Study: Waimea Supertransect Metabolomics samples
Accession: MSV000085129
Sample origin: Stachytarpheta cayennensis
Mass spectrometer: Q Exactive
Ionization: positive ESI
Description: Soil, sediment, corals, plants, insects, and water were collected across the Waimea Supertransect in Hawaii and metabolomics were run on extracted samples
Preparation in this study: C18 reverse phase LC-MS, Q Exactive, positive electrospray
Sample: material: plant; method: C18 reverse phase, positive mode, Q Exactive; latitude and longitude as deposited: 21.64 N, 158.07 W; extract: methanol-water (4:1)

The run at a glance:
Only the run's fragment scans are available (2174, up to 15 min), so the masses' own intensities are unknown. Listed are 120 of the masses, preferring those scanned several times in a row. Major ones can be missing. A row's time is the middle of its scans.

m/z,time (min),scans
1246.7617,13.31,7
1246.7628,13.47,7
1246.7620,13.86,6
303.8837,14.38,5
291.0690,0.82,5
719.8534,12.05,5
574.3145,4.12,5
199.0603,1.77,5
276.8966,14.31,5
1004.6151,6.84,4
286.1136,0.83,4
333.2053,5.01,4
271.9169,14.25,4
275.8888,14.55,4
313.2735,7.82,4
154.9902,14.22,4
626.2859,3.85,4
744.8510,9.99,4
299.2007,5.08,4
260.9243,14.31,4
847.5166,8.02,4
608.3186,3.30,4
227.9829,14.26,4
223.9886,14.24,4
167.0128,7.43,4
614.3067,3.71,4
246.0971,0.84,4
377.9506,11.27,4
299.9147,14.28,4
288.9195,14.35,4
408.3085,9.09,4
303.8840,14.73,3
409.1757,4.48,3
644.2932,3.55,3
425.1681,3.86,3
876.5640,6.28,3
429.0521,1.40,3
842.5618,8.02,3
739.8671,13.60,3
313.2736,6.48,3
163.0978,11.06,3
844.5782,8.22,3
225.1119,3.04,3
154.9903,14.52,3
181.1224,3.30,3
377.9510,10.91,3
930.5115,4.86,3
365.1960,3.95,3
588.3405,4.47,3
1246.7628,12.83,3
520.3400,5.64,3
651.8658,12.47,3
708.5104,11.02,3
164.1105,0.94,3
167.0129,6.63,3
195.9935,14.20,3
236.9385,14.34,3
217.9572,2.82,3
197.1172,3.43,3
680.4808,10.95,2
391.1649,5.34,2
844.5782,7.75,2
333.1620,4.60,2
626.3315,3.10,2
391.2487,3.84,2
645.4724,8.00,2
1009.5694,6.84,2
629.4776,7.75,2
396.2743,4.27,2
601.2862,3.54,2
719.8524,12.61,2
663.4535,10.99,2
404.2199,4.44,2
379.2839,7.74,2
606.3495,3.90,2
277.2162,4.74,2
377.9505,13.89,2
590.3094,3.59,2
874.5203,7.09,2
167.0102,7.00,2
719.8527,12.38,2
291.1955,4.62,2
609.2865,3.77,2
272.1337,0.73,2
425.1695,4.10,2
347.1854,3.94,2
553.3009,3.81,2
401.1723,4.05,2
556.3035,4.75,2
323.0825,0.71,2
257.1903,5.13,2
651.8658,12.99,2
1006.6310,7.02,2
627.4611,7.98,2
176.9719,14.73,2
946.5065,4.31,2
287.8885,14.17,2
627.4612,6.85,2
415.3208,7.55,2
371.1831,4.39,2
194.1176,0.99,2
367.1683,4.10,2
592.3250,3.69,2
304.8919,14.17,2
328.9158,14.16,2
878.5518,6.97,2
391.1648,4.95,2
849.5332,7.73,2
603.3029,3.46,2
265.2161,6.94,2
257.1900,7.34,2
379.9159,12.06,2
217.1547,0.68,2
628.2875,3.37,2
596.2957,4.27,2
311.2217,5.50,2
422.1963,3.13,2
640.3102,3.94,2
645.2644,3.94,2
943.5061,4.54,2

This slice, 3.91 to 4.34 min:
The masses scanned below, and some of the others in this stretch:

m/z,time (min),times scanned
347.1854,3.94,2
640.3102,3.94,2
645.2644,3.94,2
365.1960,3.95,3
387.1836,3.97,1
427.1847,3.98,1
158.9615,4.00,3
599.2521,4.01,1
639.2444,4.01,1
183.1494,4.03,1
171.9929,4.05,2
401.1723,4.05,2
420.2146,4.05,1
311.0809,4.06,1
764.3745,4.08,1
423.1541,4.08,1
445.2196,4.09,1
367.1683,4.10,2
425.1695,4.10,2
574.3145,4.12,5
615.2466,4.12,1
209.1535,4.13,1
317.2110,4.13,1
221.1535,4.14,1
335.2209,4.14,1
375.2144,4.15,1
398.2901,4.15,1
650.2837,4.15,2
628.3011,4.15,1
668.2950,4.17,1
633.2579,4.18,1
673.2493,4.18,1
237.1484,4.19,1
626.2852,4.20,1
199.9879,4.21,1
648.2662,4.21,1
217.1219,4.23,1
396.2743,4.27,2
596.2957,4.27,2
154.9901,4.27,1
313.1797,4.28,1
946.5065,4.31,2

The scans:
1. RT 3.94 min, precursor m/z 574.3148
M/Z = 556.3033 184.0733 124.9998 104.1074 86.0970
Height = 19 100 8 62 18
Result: C28H49NO9P+; most likely C28H48NO9P as [M+H]+. No structure assigned.
Assigned peaks:
- 556.3033 C28H47NO8P+ (loss of H2O)
- 184.0733 C5H15NO4P+
- 124.9998 C2H6O4P+
- 104.1074 C5H14NO+
- 86.0970 C5H12N+

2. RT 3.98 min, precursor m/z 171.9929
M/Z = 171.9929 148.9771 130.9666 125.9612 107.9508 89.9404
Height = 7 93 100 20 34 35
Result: Reads as inorganic or metal-containing ion.

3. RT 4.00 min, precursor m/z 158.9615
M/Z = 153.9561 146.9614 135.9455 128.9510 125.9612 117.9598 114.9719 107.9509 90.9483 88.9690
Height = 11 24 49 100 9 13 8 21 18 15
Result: Reads as salt cluster ion.

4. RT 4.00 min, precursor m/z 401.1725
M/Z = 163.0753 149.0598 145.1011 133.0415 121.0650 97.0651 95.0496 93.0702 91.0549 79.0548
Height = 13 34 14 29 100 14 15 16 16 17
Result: Best ion formula, uncertain: C20H30ClO6+. This ion alone may not settle the call.
Assigned peaks:
- 163.0753 C10H11O2+
- 149.0598 C9H9O2+
- 145.1011 C11H13+
- 133.0415 C6H10ClO+
- 121.0650 C8H9O+
- 97.0651 C6H9O+
- 95.0496 C6H7O+
- 93.0702 C7H9+
- 91.0549 C7H7+
- 79.0548 C6H7+

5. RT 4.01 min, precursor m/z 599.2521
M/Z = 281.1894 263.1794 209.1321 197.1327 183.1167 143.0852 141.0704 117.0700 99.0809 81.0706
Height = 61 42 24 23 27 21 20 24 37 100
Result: Small ions: 141.0704 C11H9+, 117.0700 C9H9+, 99.0809 C6H11O+, 81.0706 C6H9+.

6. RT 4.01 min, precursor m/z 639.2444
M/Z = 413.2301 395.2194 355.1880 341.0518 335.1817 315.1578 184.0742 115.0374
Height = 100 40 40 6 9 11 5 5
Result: Ranked ion formulas (unconfirmed): C29H44NaO12S+, score 0.33.

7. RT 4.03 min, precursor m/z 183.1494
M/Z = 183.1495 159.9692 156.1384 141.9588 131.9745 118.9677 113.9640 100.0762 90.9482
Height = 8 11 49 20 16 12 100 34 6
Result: The ion is C10H19N2O+. A better scan would help confirm this. Some main peaks are unassigned, so the spectrum may be mixed.

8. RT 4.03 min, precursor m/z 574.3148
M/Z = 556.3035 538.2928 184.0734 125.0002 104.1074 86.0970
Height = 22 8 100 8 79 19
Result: C28H49NO9P+; most likely C28H48NO9P as [M+H]+. No structure assigned.
Assigned peaks:
- 556.3035 C28H47NO8P+ (loss of H2O)
- 538.2928 C28H45NO7P+ (loss of 2 H2O)
- 184.0734 C5H15NO4P+
- 125.0002 C2H6O4P+
- 104.1074 C5H14NO+
- 86.0970 C5H12N+

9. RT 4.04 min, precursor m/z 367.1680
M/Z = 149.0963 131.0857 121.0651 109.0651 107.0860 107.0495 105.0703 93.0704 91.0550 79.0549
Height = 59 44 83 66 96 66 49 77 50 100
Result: Ranked ion formulas (unconfirmed): C26H23O2+, score 0.56; C18H27N2O4S+, score 0.18; C20H28ClO4+, score 0.09. Assuming C26H23O2+: assigned ions: 149.0963 C10H13O+, 131.0857 C10H11+, 121.0651 C8H9O+, 109.0651 C7H9O+, 107.0860 C8H11+, 107.0495 C7H7O+, 105.0703 C8H9+, 93.0704 C7H9+, 91.0550 C7H7+, 79.0549 C6H7+.

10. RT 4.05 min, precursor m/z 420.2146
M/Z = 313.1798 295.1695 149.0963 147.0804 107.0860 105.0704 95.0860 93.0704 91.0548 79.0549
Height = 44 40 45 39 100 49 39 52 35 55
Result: Small ions: 149.0963 C10H13O+, 107.0860 C8H11+, 105.0704 C8H9+, 95.0860 C7H11+, 93.0704 C7H9+, 91.0548 C7H7+, 79.0549 C6H7+. Commonly read as 91.0548 (benzyl or tropylium), though other structures fit.

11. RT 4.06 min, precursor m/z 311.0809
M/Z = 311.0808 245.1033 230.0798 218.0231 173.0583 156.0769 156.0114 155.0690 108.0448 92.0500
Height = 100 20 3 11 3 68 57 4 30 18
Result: [M+H]+ of Sulfadimethoxine (C12H14N4O4S); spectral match. COc1cc(NS(=O)(=O)c2ccc(N)cc2)nc(OC)n1. Belongs to Benzene and substituted derivatives.
Assigned peaks:
- 311.0808 C12H15N4O4S+ precursor
- 245.1033 C12H13N4O2+ (loss of H2O2S)
- 218.0231 C6H8N3O4S+ (piece *S(=O)(=O)Nc1cc(OC)nc(OC)n1)
- 156.0769 C6H10N3O2+ (piece *Nc1cc(OC)nc(OC)n1)
- 156.0114 C6H6NO2S+ (piece *S(=O)(=O)c1ccc(N)cc1)
- 108.0448 C6H6NO+
- 92.0500 C6H6N+ (piece *c1ccc(N)cc1)

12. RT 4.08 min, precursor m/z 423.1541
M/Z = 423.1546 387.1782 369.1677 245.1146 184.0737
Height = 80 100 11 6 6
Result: Best ion formula, uncertain: C20H29ClNaO6+.
Assigned peaks:
- 423.1546 C20H29ClNaO6+ precursor
- 387.1782 C20H28NaO6+ (loss of HCl)

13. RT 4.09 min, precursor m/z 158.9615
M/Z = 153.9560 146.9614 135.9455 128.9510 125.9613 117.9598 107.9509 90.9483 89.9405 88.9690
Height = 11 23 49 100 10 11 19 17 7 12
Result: Reads as salt cluster ion.

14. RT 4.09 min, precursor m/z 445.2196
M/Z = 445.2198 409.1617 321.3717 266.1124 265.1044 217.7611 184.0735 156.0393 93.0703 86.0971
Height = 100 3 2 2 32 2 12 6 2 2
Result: Small ions: 93.0703 C7H9+, 86.0971 C5H12N+.

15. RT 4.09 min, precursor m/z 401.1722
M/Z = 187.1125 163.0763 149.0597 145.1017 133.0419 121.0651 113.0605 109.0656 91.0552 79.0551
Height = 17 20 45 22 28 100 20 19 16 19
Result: Best ion formula, uncertain: C20H30ClO6+. This ion alone may not settle the call.
Assigned peaks:
- 187.1125 C13H15O+
- 163.0763 C10H11O2+
- 149.0597 C9H9O2+
- 145.1017 C11H13+
- 133.0419 C6H10ClO+
- 121.0651 C8H9O+
- 113.0605 C6H9O2+
- 109.0656 C7H9O+
- 91.0552 C7H7+
- 79.0551 C6H7+

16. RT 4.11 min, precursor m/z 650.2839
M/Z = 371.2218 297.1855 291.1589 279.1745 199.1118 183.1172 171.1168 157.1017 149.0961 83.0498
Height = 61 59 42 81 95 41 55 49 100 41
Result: Small ions: 171.1168 C13H15+, 157.1017 C12H13+, 83.0498 C5H7O+.

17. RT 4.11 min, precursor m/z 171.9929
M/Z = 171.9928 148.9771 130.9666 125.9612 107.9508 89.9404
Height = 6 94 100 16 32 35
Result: Reads as inorganic or metal-containing ion.

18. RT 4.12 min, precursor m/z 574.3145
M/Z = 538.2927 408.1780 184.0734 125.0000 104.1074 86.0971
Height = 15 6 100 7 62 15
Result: C28H49NO9P+; most likely C28H48NO9P as [M+H]+. No structure assigned.
Assigned peaks:
- 538.2927 C28H45NO7P+ (loss of 2 H2O)
- 408.1780 C17H31NO8P+
- 184.0734 C5H15NO4P+
- 125.0000 C2H6O4P+
- 104.1074 C5H14NO+
- 86.0971 C5H12N+

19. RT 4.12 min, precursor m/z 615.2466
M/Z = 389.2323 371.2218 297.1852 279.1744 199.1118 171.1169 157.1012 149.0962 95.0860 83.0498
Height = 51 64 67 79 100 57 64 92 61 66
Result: Best ion formula, uncertain: C29H43O12S+.
Assigned peaks:
- 371.2218 C23H31O4+
- 297.1852 C20H25O2+
- 279.1744 C20H23O+
- 199.1118 C14H15O+
- 171.1169 C13H15+
- 157.1012 C12H13+
- 149.0962 C10H13O+
- 95.0860 C7H11+
- 83.0498 C5H7O+

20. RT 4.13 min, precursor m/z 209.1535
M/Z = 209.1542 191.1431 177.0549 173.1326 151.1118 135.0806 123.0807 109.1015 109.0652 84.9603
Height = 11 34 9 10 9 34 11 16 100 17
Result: The ion is C13H21O2+.
Assigned peaks:
- 209.1542 C13H21O2+ precursor
- 191.1431 C13H19O+ (loss of H2O)
- 173.1326 C13H17+ (loss of 2 H2O)
- 151.1118 C10H15O+ (loss of C3H6O)
- 135.0806 C9H11O+ (loss of C4H10O)
- 123.0807 C8H11O+ (loss of C5H10O)
- 109.1015 C8H13+
- 109.0652 C7H9O+

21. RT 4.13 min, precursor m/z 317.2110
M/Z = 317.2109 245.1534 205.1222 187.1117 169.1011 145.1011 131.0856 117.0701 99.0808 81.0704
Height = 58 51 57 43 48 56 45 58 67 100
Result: The ion is C20H29O3+.
Assigned peaks:
- 317.2109 C20H29O3+ precursor
- 205.1222 C13H17O2+
- 187.1117 C13H15O+
- 169.1011 C13H13+
- 145.1011 C11H13+
- 131.0856 C10H11+
- 117.0701 C9H9+
- 99.0808 C6H11O+
- 81.0704 C6H9+

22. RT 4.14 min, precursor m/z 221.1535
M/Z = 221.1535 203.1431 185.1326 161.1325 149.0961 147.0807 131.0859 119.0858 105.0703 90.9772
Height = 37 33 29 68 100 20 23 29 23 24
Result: The ion is C14H21O2+.
Assigned peaks:
- 221.1535 C14H21O2+ precursor
- 203.1431 C14H19O+ (loss of H2O)
- 185.1326 C14H17+ (loss of 2 H2O)
- 161.1325 C12H17+ (loss of C2H4O2)
- 149.0961 C10H13O+ (loss of C4H8O)
- 147.0807 C10H11O+ (loss of C4H10O)
- 131.0859 C10H11+ (loss of C4H10O2)
- 119.0858 C9H11+
- 105.0703 C8H9+

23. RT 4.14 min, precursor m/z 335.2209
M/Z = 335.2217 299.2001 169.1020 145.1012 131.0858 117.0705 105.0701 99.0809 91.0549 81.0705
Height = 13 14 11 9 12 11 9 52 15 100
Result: The ion is C20H31O4+.
Assigned peaks:
- 335.2217 C20H31O4+ precursor
- 169.1020 C13H13+
- 145.1012 C11H13+
- 131.0858 C10H11+
- 117.0705 C9H9+
- 105.0701 C8H9+
- 99.0809 C6H11O+
- 91.0549 C7H7+
- 81.0705 C6H9+

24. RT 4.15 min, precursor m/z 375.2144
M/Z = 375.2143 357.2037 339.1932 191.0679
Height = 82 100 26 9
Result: The ion is C20H32NaO5+. Class: Fatty Acyls.
Candidates for C20H32O5 [M+Na]+, with the chance of each:
- Levuglandin D2, CCCCCC(O)C=CC(C(C)=O)C(C=O)CC=CCCCC(=O)O 0.07
- PGD2 (LMFA03010004), CCCCCC(O)C=CC1C(=O)CC(O)C1CC=CCCCC(=O)O 0.06
- PGI2, CCCCCC(O)C=CC1C(O)CC2OC(=CCCCC(=O)O)CC21 0.05
- not listed 0.82
Assigned peaks:
- 375.2143 C20H32NaO5+ precursor
- 357.2037 C20H30NaO4+ (loss of H2O)
- 191.0679 C9H12NaO3+

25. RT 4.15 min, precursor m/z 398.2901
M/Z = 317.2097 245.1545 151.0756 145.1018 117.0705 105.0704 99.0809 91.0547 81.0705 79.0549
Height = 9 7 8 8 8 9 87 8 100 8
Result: C22H40NO5+; most likely C22H36O5 as [M+NH4]+. No structure assigned.
Assigned peaks:
- 151.0756 C9H11O2+
- 145.1018 C11H13+
- 117.0705 C9H9+
- 105.0704 C8H9+
- 99.0809 C6H11O+
- 91.0547 C7H7+
- 81.0705 C6H9+
- 79.0549 C6H7+

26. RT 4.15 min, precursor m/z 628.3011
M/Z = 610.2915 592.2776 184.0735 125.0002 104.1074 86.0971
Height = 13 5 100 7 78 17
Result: C34H41F3N3O5+ fits the precursor's mass; [M+H]+ of C34H40F3N3O5. Structure not assigned.
Assigned peaks:
- 610.2915 C34H39F3N3O4+ (loss of H2O)
- 104.1074 C5H14NO+
- 86.0971 C5H12N+

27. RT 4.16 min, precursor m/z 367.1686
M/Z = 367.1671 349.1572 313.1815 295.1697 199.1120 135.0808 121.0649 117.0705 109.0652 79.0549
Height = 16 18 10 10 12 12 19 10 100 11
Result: Ranked ion formulas (unconfirmed): C26H23O2+, score 0.66; C18H27N2O4S+, score 0.30. Assuming C26H23O2+: assigned product ions: 199.1120 C14H15O+, 135.0808 C9H11O+, 121.0649 C8H9O+, 117.0705 C9H9+, 109.0652 C7H9O+, 79.0549 C6H7+.

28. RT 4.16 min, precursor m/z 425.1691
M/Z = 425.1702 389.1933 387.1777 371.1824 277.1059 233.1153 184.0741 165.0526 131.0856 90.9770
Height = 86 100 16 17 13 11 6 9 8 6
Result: Precursor loses HCl to 389.1933. Small ions: 131.0856 C10H11+.

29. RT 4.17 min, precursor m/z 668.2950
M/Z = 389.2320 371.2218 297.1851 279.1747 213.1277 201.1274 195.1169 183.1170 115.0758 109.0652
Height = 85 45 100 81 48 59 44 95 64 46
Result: Small ions: 115.0758 C6H11O2+, 109.0652 C7H9O+.

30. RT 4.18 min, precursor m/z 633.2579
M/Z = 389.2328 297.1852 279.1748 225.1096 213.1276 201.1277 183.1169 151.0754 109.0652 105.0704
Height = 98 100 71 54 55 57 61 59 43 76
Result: Small ions: 109.0652 C7H9O+, 105.0704 C8H9+.

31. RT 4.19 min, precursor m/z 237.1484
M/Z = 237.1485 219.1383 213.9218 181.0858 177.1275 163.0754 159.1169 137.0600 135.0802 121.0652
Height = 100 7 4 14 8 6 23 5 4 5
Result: C14H21O3+; most likely C14H20O3 as [M+H]+. No structure assigned.
Assigned peaks:
- 237.1485 C14H21O3+ precursor
- 219.1383 C14H19O2+ (loss of H2O)
- 181.0858 C10H13O3+ (loss of C4H8)
- 177.1275 C12H17O+ (loss of C2H4O2)
- 163.0754 C10H11O2+ (loss of C4H10O)
- 159.1169 C12H15+ (loss of C2H6O3)
- 137.0600 C8H9O2+
- 135.0802 C9H11O+
- 121.0652 C8H9O+

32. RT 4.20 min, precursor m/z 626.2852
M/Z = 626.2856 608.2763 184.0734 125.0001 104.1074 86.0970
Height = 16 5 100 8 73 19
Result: Small ions: 104.1074 C5H14NO+, 86.0970 C5H12N+. Commonly read as 104.1074 (choline), though other structures fit.

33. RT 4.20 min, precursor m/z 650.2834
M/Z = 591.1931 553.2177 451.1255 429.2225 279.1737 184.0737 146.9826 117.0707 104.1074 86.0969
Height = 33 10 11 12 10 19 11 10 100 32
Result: Appears at about the same time as scan 26, and together they fit one molecule, C34H40F3N3O5, as [M+H]+ there and [M+Na]+ here. From this scan alone: Small ions: 117.0707 C9H9+, 104.1074 C5H14NO+, 86.0969 C5H12N+. Commonly read as 104.1074 (choline), though other structures fit.

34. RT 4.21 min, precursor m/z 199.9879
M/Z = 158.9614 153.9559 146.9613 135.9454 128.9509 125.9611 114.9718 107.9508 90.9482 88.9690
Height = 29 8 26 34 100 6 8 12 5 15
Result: Reads as inorganic or metal-containing ion.

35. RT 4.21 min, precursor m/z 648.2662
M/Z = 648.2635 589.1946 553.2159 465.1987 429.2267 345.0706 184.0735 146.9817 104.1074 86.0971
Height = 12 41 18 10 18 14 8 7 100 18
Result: Precursor loses C3H9N to 589.1946. Small ions: 104.1074 C5H14NO+, 86.0971 C5H12N+. Commonly read as 104.1074 (choline), though other structures fit. Ranked ion formulas (unconfirmed): C33H46NO8S2+, score 0.18.

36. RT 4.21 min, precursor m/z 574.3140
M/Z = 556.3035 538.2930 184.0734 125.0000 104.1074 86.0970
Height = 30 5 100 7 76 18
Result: C28H49NO9P+; most likely C28H48NO9P as [M+H]+. No structure assigned.
Assigned peaks:
- 556.3035 C28H47NO8P+ (loss of H2O)
- 538.2930 C28H45NO7P+ (loss of 2 H2O)
- 184.0734 C5H15NO4P+
- 125.0000 C2H6O4P+
- 104.1074 C5H14NO+
- 86.0970 C5H12N+

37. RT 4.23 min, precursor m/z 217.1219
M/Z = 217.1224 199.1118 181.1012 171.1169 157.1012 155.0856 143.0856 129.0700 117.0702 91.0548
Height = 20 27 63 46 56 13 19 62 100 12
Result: The ion is C14H17O2+.
Assigned peaks:
- 217.1224 C14H17O2+ precursor
- 199.1118 C14H15O+ (loss of H2O)
- 181.1012 C14H13+ (loss of 2 H2O)
- 171.1169 C13H15+ (loss of CH2O2)
- 157.1012 C12H13+ (loss of C2H4O2)
- 155.0856 C12H11+ (loss of C2H6O2)
- 143.0856 C11H11+ (loss of C3H6O2)
- 129.0700 C10H9+ (loss of C4H8O2)
- 117.0702 C9H9+
- 91.0548 C7H7+

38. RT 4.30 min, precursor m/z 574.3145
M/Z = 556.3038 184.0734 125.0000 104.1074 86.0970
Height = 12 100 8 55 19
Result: C28H49NO9P+; most likely C28H48NO9P as [M+H]+. No structure assigned.
Assigned peaks:
- 556.3038 C28H47NO8P+ (loss of H2O)
- 184.0734 C5H15NO4P+
- 125.0000 C2H6O4P+
- 104.1074 C5H14NO+
- 86.0970 C5H12N+

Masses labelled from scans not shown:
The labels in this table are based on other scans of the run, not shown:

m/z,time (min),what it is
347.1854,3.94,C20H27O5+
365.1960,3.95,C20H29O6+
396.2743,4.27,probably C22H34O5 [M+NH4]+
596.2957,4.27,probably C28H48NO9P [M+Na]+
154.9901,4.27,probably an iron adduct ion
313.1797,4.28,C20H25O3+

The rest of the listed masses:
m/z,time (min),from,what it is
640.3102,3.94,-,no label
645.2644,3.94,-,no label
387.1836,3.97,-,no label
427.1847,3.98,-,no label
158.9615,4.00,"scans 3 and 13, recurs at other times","probably a salt cluster ion (perhaps background, or a peak's tail)"
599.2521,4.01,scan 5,no label
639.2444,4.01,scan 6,no label
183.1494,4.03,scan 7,probably C10H19N2O+ (the spectrum may be mixed)
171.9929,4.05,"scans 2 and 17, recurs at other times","probably an inorganic or metal-containing ion (perhaps background, or a peak's tail)"
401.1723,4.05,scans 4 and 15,tentatively C20H30ClO6+
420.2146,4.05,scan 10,no label
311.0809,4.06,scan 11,"putatively Sulfadimethoxine, C12H14N4O4S [M+H]+, often an added standard"
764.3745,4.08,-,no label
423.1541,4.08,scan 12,tentatively C20H29ClNaO6+
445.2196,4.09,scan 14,no label
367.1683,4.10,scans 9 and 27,no label
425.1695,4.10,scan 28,no label
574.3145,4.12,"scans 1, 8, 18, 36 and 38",probably C28H48NO9P [M+H]+
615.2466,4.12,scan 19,tentatively C29H43O12S+
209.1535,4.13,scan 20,C13H21O2+
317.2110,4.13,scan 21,C20H29O3+
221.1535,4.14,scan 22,C14H21O2+
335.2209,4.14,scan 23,C20H31O4+
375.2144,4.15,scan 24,C20H32NaO5+
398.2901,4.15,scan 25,probably C22H36O5 [M+NH4]+
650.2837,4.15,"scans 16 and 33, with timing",probably [M+Na]+ of the molecule that gives 628.3011 (C34H40F3N3O5)
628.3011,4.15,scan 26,probably C34H40F3N3O5 [M+H]+
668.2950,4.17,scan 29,no label
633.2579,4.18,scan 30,no label
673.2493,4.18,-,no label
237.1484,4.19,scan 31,probably C14H20O3 [M+H]+
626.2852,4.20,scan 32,no label
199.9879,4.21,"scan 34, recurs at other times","probably an inorganic or metal-containing ion (perhaps background, or a peak's tail)"
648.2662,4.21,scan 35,no label
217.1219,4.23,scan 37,C14H17O2+
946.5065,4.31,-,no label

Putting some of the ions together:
- At 4.15 min, 2 masses probably come from one molecule, C34H40F3N3O5: 628.3011 [M+H]+ and 650.2837 [M+Na]+.